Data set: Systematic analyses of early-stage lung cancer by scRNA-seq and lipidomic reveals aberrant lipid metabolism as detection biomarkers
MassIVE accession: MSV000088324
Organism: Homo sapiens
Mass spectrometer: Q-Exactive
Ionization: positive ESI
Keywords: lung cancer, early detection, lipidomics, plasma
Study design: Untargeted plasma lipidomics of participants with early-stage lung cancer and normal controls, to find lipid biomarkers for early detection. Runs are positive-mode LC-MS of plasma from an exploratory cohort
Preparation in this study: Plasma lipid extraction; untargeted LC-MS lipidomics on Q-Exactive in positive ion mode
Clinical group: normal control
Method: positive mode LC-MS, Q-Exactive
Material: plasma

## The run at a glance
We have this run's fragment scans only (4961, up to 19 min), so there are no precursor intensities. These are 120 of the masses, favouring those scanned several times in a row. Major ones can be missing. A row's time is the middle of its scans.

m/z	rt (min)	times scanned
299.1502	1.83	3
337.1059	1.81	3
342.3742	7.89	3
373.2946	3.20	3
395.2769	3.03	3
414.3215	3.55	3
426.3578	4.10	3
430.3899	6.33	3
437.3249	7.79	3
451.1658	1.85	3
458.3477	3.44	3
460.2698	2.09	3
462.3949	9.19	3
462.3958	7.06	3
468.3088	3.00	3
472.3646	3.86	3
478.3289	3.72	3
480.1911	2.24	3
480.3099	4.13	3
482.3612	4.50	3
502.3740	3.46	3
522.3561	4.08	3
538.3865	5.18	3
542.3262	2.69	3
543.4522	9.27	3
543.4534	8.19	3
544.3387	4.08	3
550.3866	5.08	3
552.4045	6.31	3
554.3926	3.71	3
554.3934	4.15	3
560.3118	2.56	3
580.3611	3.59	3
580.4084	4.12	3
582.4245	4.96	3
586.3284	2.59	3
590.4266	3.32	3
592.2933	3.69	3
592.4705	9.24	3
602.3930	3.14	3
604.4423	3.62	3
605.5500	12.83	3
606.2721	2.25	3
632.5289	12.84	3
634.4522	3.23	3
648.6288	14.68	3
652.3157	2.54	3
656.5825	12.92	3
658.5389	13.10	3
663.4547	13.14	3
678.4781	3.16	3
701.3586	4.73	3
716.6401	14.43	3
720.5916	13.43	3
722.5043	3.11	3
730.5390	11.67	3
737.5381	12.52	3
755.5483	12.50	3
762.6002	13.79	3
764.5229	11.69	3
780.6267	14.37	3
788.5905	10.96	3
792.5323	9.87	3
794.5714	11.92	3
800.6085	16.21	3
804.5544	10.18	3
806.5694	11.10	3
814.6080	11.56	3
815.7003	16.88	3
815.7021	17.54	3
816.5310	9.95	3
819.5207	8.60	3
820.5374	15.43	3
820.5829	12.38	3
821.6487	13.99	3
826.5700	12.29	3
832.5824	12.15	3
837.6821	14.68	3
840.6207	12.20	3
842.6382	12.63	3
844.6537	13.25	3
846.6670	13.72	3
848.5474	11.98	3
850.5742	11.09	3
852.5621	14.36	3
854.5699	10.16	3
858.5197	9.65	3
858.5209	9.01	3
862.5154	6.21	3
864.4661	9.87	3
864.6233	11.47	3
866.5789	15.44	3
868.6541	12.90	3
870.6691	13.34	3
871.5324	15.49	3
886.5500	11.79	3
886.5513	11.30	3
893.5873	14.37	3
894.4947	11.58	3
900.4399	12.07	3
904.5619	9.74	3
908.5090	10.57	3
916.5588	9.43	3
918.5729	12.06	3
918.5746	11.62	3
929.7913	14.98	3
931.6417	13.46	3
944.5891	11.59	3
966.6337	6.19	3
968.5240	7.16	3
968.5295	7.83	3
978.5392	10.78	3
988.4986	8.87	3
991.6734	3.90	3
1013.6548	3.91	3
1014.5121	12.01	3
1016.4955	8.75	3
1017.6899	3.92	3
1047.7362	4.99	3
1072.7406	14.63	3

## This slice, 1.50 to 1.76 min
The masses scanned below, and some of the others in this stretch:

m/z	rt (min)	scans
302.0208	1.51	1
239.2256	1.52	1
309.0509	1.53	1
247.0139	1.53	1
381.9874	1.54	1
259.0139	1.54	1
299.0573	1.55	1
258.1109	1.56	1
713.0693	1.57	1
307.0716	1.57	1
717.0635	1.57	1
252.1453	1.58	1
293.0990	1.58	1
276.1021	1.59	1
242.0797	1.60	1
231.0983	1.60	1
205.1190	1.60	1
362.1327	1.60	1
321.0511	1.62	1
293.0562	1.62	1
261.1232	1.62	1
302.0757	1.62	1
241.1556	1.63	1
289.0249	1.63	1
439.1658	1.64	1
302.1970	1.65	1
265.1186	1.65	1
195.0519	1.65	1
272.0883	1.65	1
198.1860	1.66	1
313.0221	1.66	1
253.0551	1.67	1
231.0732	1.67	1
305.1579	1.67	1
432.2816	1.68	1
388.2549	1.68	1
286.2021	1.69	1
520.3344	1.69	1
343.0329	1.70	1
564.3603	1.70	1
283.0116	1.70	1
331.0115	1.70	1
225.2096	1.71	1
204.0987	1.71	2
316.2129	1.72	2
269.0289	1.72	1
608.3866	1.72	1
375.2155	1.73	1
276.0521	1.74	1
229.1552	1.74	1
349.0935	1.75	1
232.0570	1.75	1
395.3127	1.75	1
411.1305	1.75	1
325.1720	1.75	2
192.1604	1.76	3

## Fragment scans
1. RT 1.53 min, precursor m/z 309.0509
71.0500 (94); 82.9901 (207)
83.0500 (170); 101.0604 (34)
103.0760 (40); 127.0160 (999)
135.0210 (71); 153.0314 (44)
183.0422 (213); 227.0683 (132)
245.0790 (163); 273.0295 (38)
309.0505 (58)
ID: Best ion formula, uncertain: C7H19O9P2+. Estimated probability 0.58.
Structure candidates for C7H18O9P2 [M+H]+, most likely first: COP(=O)(OC)OCC(CO)(CO)COP(O)O (in silico): 14%; something else: 86%
Peaks: m/z 309.0505 C7H19O9P2+ precursor; m/z 227.0683 C7H16O6P+ (H3O3P lost); m/z 183.0422 C5H12O5P+; m/z 153.0314 C4H10O4P+; m/z 135.0210 C4H8O3P+; m/z 127.0160 C2H8O4P+; m/z 103.0760 C5H11O2+; m/z 83.0500 C5H7O+; m/z 82.9901 H4O3P+; m/z 71.0500 C4H7O+

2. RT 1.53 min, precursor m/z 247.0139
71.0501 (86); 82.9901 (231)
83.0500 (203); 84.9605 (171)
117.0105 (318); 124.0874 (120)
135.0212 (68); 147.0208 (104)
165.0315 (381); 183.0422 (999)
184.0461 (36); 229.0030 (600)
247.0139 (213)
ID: Ion C5H13O7P2+, likely [M+H]+ of C5H12O7P2; structure open. Estimated probability 0.90.
Peaks: m/z 247.0139 C5H13O7P2+ precursor; m/z 229.0030 C5H11O6P2+ (H2O lost); m/z 165.0315 C5H10O4P+ (H3O3P lost); m/z 147.0208 C5H8O3P+; m/z 135.0212 C4H8O3P+; m/z 83.0500 C5H7O+; m/z 82.9901 H4O3P+; m/z 71.0501 C4H7O+

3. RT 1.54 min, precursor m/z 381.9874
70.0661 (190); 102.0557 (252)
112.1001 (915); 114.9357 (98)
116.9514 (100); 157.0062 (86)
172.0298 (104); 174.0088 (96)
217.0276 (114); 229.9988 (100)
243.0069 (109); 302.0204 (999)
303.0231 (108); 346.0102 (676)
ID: Likely iron adduct ion: FeC13H12NO9+. Estimated probability 0.62.

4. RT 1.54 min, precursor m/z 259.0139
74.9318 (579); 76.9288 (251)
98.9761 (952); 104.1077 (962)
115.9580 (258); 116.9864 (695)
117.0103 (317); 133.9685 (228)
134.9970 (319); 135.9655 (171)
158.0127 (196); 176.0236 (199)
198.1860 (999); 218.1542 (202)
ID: No annotation.

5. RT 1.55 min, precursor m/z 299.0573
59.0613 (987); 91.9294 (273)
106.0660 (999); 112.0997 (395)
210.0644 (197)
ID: Small ions: 106.0660 C7H8N+, 59.0613 C2H7N2+.

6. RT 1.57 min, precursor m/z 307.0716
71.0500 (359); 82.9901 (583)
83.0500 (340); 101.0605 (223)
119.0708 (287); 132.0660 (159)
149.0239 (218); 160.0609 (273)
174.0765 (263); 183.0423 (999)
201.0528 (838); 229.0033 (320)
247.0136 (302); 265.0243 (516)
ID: Mass differences fit C3H6 to 265.0243. Small ions: 132.0660 C5H10NO3+, 119.0708 C5H11O3+.

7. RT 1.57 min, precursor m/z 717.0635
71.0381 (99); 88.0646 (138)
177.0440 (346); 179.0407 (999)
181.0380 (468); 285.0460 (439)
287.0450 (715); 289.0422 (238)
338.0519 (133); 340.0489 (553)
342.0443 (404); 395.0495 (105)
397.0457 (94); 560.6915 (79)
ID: Not annotated.

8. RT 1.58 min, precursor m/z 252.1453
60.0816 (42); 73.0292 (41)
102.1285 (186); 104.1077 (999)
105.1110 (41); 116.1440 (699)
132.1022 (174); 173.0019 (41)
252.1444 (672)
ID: Ion C10H22NO6+, likely [M]+ of C10H22NO6; structure open. This scan alone may not settle the call. Estimated probability 0.73.
Structure candidates for C10H22NO6 [M]+, most likely first: C[N+](C)(C)CCOC(=O)C(O)C(O)C(O)CO (in silico): 14%; something else: 86%
Peaks: m/z 252.1444 C10H22NO6+ precursor; m/z 132.1022 C6H14NO2+; m/z 116.1440 C7H18N+; m/z 104.1077 C5H14NO+; m/z 102.1285 C6H16N+; m/z 73.0292 C3H5O2+; m/z 60.0816 C3H10N+

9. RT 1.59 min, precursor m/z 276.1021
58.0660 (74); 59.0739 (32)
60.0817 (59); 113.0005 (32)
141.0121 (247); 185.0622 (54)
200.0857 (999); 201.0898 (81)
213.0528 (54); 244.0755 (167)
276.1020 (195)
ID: Small ions: 60.0817 C3H10N+, 58.0660 C3H8N+. Ranked ion formulas (unconfirmed): C10H18N3O4S+ 0.28.

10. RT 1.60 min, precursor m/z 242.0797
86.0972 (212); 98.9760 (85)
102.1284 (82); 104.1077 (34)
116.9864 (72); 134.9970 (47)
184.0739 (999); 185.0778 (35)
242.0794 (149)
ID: Best ion formula, uncertain: C7H17NO6P+. Estimated probability 0.75.
Structure candidates for C7H17NO6P [M+H]+, most likely first: C[N+](C)(C)CCOP(=O)(O)OCC(=O)O: 38%; something else: 62%
Peaks: m/z 242.0794 C7H17NO6P+ precursor; m/z 102.1284 C6H16N+; m/z 86.0972 C5H12N+

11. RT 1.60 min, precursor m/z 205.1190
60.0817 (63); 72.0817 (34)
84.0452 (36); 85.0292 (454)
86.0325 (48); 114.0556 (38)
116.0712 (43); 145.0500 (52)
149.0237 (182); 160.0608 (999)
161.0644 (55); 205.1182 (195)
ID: Best ion formula, uncertain: C8H17N2O4+. The call may need more than this one scan. Estimated probability 0.61.
Peaks: m/z 205.1182 C8H17N2O4+ precursor; m/z 160.0608 C6H10NO4+ (C2H7N lost); m/z 145.0500 C6H9O4+ (C2H8N2 lost); m/z 116.0712 C5H10NO2+ (C3H7NO2 lost); m/z 85.0292 C4H5O2+; m/z 60.0817 C3H10N+

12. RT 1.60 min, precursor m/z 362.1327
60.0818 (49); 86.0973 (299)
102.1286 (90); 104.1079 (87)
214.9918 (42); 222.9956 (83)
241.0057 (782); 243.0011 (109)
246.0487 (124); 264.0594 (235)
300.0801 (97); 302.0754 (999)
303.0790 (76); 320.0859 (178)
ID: Mass differences fit C3H6 to 320.0859. Small ions: 104.1079 C5H14NO+, 102.1286 C6H16N+, 86.0973 C5H12N+. Commonly read as 86.0973 (leucine or isoleucine immonium), though other structures fit.

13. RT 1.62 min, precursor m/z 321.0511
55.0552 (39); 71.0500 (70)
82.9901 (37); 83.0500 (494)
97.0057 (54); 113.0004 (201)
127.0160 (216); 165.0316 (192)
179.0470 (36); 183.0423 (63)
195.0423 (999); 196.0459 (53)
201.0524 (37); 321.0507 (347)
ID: Ranked ion formulas (unconfirmed): C8H19O9P2+ 0.40.

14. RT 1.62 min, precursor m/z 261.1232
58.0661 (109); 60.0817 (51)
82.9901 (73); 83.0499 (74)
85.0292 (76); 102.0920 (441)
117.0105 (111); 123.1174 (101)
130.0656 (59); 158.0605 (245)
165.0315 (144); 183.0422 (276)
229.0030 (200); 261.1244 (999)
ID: Best ion formula, uncertain: C14H17N2O3+. This scan alone may not settle the call. Estimated probability 0.77.
Peaks: m/z 261.1244 C14H17N2O3+ precursor; m/z 165.0315 C7H5N2O3+ (C7H12 lost); m/z 158.0605 C10H8NO+; m/z 130.0656 C9H8N+; m/z 102.0920 C5H12NO+; m/z 85.0292 C4H5O2+; m/z 83.0499 C5H7O+; m/z 60.0817 C3H10N+; m/z 58.0661 C3H8N+

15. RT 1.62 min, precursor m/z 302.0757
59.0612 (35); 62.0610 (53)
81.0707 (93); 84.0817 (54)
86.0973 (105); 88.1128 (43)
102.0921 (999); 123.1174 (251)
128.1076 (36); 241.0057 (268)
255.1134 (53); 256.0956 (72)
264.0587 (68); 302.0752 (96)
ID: Small ions: 86.0973 C5H12N+, 84.0817 C5H10N+, 81.0707 C6H9+, 62.0610 C2H8NO+. Ranked ion formulas (unconfirmed): C13H21BrNO2+ 0.31.

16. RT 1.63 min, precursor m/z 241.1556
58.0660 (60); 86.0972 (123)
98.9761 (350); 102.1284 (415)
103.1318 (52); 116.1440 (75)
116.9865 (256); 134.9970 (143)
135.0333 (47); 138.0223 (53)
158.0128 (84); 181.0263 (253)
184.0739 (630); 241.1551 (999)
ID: Small ions: 116.1440 C7H18N+, 102.1284 C6H16N+, 86.0972 C5H12N+, 58.0660 C3H8N+.

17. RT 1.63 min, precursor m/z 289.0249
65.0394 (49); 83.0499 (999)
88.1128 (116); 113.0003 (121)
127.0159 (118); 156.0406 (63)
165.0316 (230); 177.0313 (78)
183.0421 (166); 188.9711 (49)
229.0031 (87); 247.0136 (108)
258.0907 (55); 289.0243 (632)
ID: Tentatively COP1(=O)OCC2(CO1)COP(=O)(OC)OC2 or a related isomer (C7H14O8P2, [M+H]+). Estimated probability 0.51.
Structure candidates for C7H14O8P2 [M+H]+, most likely first: COP1(=O)OCC2(CO1)COP(=O)(OC)OC2: 40%; something else: 60%
Peaks: m/z 289.0243 C7H15O8P2+ precursor; m/z 247.0136 C5H13O7P2+ (C2H2O lost); m/z 229.0031 C5H11O6P2+ (C2H4O2 lost); m/z 188.9711 C2H7O6P2+; m/z 183.0421 C5H12O5P+; m/z 177.0313 C6H10O4P+; m/z 165.0316 C5H10O4P+; m/z 127.0159 C2H8O4P+; m/z 113.0003 CH6O4P+; m/z 83.0499 C5H7O+; m/z 65.0394 C5H5+

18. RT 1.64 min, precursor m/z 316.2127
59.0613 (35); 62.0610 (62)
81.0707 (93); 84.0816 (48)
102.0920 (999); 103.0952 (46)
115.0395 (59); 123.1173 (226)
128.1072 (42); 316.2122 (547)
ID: Ion C16H30NO5+, likely [M+H]+ of C16H29NO5; structure open. Estimated probability 0.90. Class: Fatty Acyls.
Structure candidates for C16H29NO5 [M+H]+, most likely first: COC(=O)CCC(=O)OCCN1C(C)(C)CC(O)CC1(C)C: 11%; CC1(C)CC(OC(=O)CCCC(=O)O)CC(C)(C)N1CCO (in silico): 3%; COC(=O)CCC(=O)OC1CC(C)(C)N(CCO)C(C)(C)C1 (in silico): 3%; something else: 83%
Peaks: m/z 316.2122 C16H30NO5+ precursor; m/z 128.1072 C7H14NO+; m/z 123.1173 C9H15+; m/z 115.0395 C5H7O3+; m/z 102.0920 C5H12NO+; m/z 84.0816 C5H10N+; m/z 81.0707 C6H9+; m/z 62.0610 C2H8NO+

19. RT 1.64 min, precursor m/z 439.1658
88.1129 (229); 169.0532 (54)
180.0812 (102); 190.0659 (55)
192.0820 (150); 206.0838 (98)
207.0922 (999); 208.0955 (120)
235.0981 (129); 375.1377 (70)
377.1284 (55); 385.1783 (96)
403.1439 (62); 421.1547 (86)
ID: Tentatively CC(O)CCc1nc(Cl)c(CO)n1Cc1ccc(-c2ccccc2-c2nn[nH]n2)cc1 or a related isomer (C22H23ClN6O2, [M+H]+). Estimated probability 0.52.
Structure candidates for C22H23ClN6O2 [M+H]+, most likely first: CC(O)CCc1nc(Cl)c(CO)n1Cc1ccc(-c2ccccc2-c2nn[nH]n2)cc1: 41%; CCCC(O)c1nc(Cl)c(CO)n1Cc1ccc(-c2ccccc2-c2nn[nH]n2)cc1: 6%; something else: 53%
Peaks: m/z 421.1547 C22H22ClN6O+ (H2O lost); m/z 403.1439 C22H20ClN6+ (2 H2O lost); m/z 385.1783 C22H21N6O+; m/z 377.1284 C20H18ClN6+ (C2H6O2 lost); m/z 192.0820 C14H10N+; m/z 190.0659 C14H8N+; m/z 180.0812 C13H10N+; m/z 88.1129 C5H14N+

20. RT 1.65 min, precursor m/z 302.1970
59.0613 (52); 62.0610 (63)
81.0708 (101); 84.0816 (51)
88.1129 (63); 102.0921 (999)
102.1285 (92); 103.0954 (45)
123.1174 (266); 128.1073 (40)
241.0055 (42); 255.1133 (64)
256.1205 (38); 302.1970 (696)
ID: [M+H]+ of C15H27NO5; best candidate, uncertain: CC1(C)CC(OC(=O)CCC(=O)O)CC(C)(C)N1CCO. Estimated probability 0.62.
Structure candidates for C15H27NO5 [M+H]+, most likely first: CC1(C)CC(OC(=O)CCC(=O)O)CC(C)(C)N1CCO: 62%; CC1(C)CC(O)CC(C)(C)N1CCOC(=O)CCC(=O)O: 5%; CCON1C(C)(C)CC(OC(=O)CCC(=O)O)CC1(C)C: 4%; CC(O)N1C(C)(C)CC(OC(=O)CCC(=O)O)CC1(C)C: 3%; something else: 26%
Peaks: m/z 302.1970 C15H28NO5+ precursor; m/z 128.1073 C7H14NO+; m/z 123.1174 C9H15+; m/z 102.1285 C6H16N+; m/z 102.0921 C5H12NO+; m/z 88.1129 C5H14N+; m/z 84.0816 C5H10N+; m/z 81.0708 C6H9+; m/z 62.0610 C2H8NO+

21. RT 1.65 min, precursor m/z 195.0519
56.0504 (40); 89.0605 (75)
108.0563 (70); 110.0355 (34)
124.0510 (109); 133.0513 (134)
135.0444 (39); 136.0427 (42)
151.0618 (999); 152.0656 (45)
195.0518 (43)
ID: Ion C7H7N4O3+, likely [M+H]+ of C7H6N4O3; structure open. Estimated probability 0.85. Class: Imidazopyrimidines.
Structure candidates for C7H6N4O3 [M+H]+, most likely first: Cn1cnc2ncn(C(=O)O)c(=O)c21 (in silico): 12%; Cn1cnc2c(=O)n(C(=O)O)cnc21 (in silico): 4%; something else: 84%
Peaks: m/z 195.0518 C7H7N4O3+ precursor; m/z 151.0618 C6H7N4O+ (CO2 lost); m/z 133.0513 C6H5N4+ (CH2O3 lost); m/z 124.0510 C5H6N3O+ (C2HNO2 lost); m/z 108.0563 C5H6N3+ (C2HNO3 lost)

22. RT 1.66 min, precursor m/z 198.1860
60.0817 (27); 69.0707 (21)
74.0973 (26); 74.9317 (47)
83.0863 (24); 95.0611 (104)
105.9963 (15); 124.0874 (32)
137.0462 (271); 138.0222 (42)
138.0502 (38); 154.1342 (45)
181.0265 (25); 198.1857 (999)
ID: Best ion formula, uncertain: C12H24NO+. The call may need more than this one scan.

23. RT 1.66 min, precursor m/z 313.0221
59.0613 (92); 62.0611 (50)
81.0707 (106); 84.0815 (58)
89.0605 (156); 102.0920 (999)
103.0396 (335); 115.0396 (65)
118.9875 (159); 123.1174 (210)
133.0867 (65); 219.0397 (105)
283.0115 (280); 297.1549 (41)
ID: Mass differences fit CH2O to 283.0115. Small ions: 115.0396 C5H7O3+, 103.0396 C4H7O3+, 89.0605 C4H9O2+, 84.0815 C5H10N+, 81.0707 C6H9+, 62.0611 C2H8NO+, 59.0613 C2H7N2+. Commonly read as 89.0605 (polyethylene glycol unit), though other structures fit.

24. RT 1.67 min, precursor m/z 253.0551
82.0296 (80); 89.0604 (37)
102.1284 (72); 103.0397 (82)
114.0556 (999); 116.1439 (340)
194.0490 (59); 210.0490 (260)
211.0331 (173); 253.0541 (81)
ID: Ion C7H10N4NaO5+, likely [M+Na]+ of C7H10N4O5; structure open. This ion alone may not settle the call. Estimated probability 0.72.
Peaks: m/z 253.0541 C7H10N4NaO5+ precursor; m/z 211.0331 C6H8N2NaO5+ (CH2N2 lost); m/z 210.0490 C6H9N3NaO4+ (HNCO lost); m/z 114.0556 C5H8NO2+; m/z 103.0397 C4H7O3+; m/z 82.0296 C4H4NO+

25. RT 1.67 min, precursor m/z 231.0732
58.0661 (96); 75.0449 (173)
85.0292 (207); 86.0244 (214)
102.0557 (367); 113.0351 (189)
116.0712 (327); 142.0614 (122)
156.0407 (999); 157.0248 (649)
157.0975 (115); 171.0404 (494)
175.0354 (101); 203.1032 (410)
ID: Appears at about the same time as scan 24, and the two masses fit one molecule, C7H10N4O5, as [M+Na]+ there and [M+H]+ here. That would make the ion C7H11N4O5+.
Structure candidates for C7H10N4O5 [M+H]+, most likely first: 4,5-dimethoxy-7,9-dihydro-3H-purine-2,6,8-trione, COC12NC(=O)NC(=O)C1(OC)NC(=O)N2: 36%; something else: 64%
Peaks: m/z 175.0354 C5H7N2O5+ (C2H4N2 lost); m/z 171.0404 C6H7N2O4+ (CH4N2O lost); m/z 157.0248 C5H5N2O4+ (C2H6N2O lost); m/z 156.0407 C5H6N3O3+ (C2H5NO2 lost); m/z 142.0614 C5H8N3O2+ (C2H3NO3 lost); m/z 116.0712 C5H10NO2+; m/z 113.0351 C4H5N2O2+; m/z 102.0557 C4H8NO2+; m/z 86.0244 C3H4NO2+; m/z 85.0292 C4H5O2+; m/z 75.0449 C3H7O2+; m/z 58.0661 C3H8N+

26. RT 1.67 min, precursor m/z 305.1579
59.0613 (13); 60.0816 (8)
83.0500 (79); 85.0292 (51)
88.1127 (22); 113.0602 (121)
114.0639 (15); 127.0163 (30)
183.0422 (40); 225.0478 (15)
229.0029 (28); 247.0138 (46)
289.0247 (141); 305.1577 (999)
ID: Small ions: 88.1127 C5H14N+, 85.0292 C4H5O2+, 60.0816 C3H10N+, 59.0613 C2H7N2+. Commonly read as 85.0292 (the acylcarnitine marker), though other structures fit.

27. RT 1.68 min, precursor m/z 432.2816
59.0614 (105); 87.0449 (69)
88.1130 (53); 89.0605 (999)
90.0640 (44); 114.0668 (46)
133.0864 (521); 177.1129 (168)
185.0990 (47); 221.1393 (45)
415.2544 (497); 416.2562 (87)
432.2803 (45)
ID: [M+NH4]+ of C18H38O10, probably Nonaethylene glycol, OCCOCCOCCOCCOCCOCCOCCOCCOCCO. Estimated probability 0.86. Class: Organooxygen compounds.
Structure candidates for C18H38O10 [M+NH4]+, most likely first: Nonaethylene glycol, OCCOCCOCCOCCOCCOCCOCCOCCOCCO: 86%; something else: 14%
Peaks: m/z 432.2803 C18H42NO10+ precursor; m/z 415.2544 C18H39O10+ (NH3 lost); m/z 221.1393 C10H21O5+ (piece *CCOCCOCCOCCOCCO); m/z 177.1129 C8H17O4+ (piece *CCOCCOCCOCCO); m/z 133.0864 C6H13O3+ (piece *CCOCCOCCO); m/z 89.0605 C4H9O2+ (piece *CCOCCO); m/z 87.0449 C4H7O2+

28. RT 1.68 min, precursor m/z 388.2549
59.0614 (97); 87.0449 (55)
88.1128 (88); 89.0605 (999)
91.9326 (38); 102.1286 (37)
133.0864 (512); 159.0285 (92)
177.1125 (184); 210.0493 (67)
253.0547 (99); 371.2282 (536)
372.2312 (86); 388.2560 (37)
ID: [M+NH4]+ of C16H34O9, probably Octaethylene glycol, OCCOCCOCCOCCOCCOCCOCCOCCO. Estimated probability 0.89. Class: Organooxygen compounds.
Structure candidates for C16H34O9 [M+NH4]+, most likely first: Octaethylene glycol, OCCOCCOCCOCCOCCOCCOCCOCCO: 89%; something else: 11%
Peaks: m/z 388.2560 C16H38NO9+ precursor; m/z 371.2282 C16H35O9+ (NH3 lost); m/z 177.1125 C8H17O4+ (piece *CCOCCOCCOCCO); m/z 133.0864 C6H13O3+ (piece *CCOCCOCCO); m/z 89.0605 C4H9O2+ (piece *CCOCCO); m/z 87.0449 C4H7O2+

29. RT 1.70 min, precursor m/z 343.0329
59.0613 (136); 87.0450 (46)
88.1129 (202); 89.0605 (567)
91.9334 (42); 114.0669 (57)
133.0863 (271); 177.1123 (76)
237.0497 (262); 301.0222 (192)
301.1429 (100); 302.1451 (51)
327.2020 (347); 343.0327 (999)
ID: Mass differences fit C2H2O to 301.0222. Small ions: 89.0605 C4H9O2+, 88.1129 C5H14N+, 87.0450 C4H7O2+, 59.0613 C2H7N2+. Commonly read as 89.0605 (polyethylene glycol unit), though other structures fit.

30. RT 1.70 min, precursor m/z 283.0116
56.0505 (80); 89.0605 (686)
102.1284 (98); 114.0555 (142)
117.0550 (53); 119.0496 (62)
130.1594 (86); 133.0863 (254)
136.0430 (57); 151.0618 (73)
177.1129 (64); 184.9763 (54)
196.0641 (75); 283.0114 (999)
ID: Small ions: 117.0550 C5H9O3+, 89.0605 C4H9O2+, 56.0505 C3H6N+. Commonly read as 89.0605 (polyethylene glycol unit), though other structures fit.

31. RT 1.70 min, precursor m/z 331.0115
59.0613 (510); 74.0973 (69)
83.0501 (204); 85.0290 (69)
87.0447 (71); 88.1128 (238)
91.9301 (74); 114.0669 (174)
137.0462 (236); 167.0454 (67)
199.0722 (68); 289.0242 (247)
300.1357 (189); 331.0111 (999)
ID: Best ion formula, uncertain: C7H18KO8P2+. This ion alone may not settle the call.

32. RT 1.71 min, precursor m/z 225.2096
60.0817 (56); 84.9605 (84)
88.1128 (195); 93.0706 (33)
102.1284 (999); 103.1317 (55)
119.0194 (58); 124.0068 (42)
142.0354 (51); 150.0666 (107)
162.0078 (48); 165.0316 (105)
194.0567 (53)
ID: Small ions: 102.1284 C6H16N+, 88.1128 C5H14N+, 60.0817 C3H10N+.

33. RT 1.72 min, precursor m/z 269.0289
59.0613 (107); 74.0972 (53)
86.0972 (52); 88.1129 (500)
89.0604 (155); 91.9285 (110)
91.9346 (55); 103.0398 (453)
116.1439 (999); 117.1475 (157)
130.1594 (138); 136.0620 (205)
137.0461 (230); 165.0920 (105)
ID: Elutes with scan 24, and the two masses fit one molecule, C7H10N4O5, as [M+Na]+ there and [M+K]+ here. That would make the ion C7H10KN4O5+.

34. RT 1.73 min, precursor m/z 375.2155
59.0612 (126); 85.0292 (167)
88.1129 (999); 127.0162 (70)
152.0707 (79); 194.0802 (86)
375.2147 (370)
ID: Composition C22H31O5+; not identified further. This scan alone may not settle the call. Some main peaks are unassigned, so the spectrum may be mixed.

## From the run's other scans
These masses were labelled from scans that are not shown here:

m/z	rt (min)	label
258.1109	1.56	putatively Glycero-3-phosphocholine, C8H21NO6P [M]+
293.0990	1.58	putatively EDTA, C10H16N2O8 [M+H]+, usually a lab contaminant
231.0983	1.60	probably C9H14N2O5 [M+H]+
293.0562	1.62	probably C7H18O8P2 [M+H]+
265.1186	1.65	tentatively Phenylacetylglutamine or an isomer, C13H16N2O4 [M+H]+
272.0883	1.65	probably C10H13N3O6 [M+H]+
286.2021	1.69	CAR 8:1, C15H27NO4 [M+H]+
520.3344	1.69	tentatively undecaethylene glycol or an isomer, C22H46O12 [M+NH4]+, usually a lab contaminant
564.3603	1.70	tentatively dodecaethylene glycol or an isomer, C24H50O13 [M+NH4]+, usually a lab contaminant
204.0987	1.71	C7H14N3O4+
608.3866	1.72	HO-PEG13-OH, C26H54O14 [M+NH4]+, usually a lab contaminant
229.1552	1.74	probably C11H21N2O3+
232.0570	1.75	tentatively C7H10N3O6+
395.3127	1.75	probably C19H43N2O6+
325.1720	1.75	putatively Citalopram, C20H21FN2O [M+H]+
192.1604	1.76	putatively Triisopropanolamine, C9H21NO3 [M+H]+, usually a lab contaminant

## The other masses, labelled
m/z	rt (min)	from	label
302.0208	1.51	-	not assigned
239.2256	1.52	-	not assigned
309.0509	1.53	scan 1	tentatively C7H19O9P2+
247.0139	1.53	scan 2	probably C5H12O7P2 [M+H]+
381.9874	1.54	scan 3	probably an iron adduct ion
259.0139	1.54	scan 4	not assigned
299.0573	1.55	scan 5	not assigned
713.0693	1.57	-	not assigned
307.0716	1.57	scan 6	not assigned
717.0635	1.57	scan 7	not assigned
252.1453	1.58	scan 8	probably C10H22NO6 [M]+
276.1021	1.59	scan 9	not assigned
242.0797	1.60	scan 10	tentatively C7H17NO6P+
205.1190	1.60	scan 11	tentatively C8H17N2O4+
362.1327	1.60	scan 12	not assigned
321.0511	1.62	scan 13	not assigned
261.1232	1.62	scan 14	tentatively C14H17N2O3+
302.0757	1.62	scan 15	not assigned
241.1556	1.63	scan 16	not assigned
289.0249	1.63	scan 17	tentatively COP1(=O)OCC2(CO1)COP(=O)(OC)OC2 or an isomer, C7H14O8P2 [M+H]+, usually a lab contaminant
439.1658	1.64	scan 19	tentatively CC(O)CCc1nc(Cl)c(CO)n1Cc1ccc(-c2ccccc2-c2nn[nH]n2)cc1 or an isomer, C22H23ClN6O2 [M+H]+
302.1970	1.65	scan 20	tentatively CC1(C)CC(OC(=O)CCC(=O)O)CC(C)(C)N1CCO, C15H27NO5 [M+H]+, usually a lab contaminant
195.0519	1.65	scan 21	probably C7H6N4O3 [M+H]+
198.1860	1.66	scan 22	tentatively C12H24NO+
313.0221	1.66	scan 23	not assigned
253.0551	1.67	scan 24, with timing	probably [M+Na]+ of the molecule that gives 231.0732 (C7H10N4O5)
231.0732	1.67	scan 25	probably C7H10N4O5 [M+H]+
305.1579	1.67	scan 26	not assigned
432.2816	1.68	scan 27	likely Nonaethylene glycol, C18H38O10 [M+NH4]+, usually a lab contaminant
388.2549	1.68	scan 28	likely Octaethylene glycol, C16H34O9 [M+NH4]+, usually a lab contaminant
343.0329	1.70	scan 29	not assigned
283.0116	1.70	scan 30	not assigned
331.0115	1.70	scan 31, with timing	probably [M+K]+ of the molecule that gives 293.0562 (C7H18O8P2)
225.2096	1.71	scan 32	not assigned
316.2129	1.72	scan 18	probably C16H29NO5 [M+H]+
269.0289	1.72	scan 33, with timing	probably [M+K]+ of the molecule that gives 231.0732 (C7H10N4O5)
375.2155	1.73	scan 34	probably C22H31O5+ (the spectrum may be mixed)
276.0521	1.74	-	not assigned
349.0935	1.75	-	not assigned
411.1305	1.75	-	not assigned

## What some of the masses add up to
- At 1.62 min, 2 masses probably come from one molecule, C7H18O8P2: 293.0562 [M+H]+ and 331.0115 [M+K]+.
- At 1.67 min, 3 masses probably come from one molecule, C7H10N4O5: 231.0732 [M+H]+, 253.0551 [M+Na]+ and 269.0289 [M+K]+.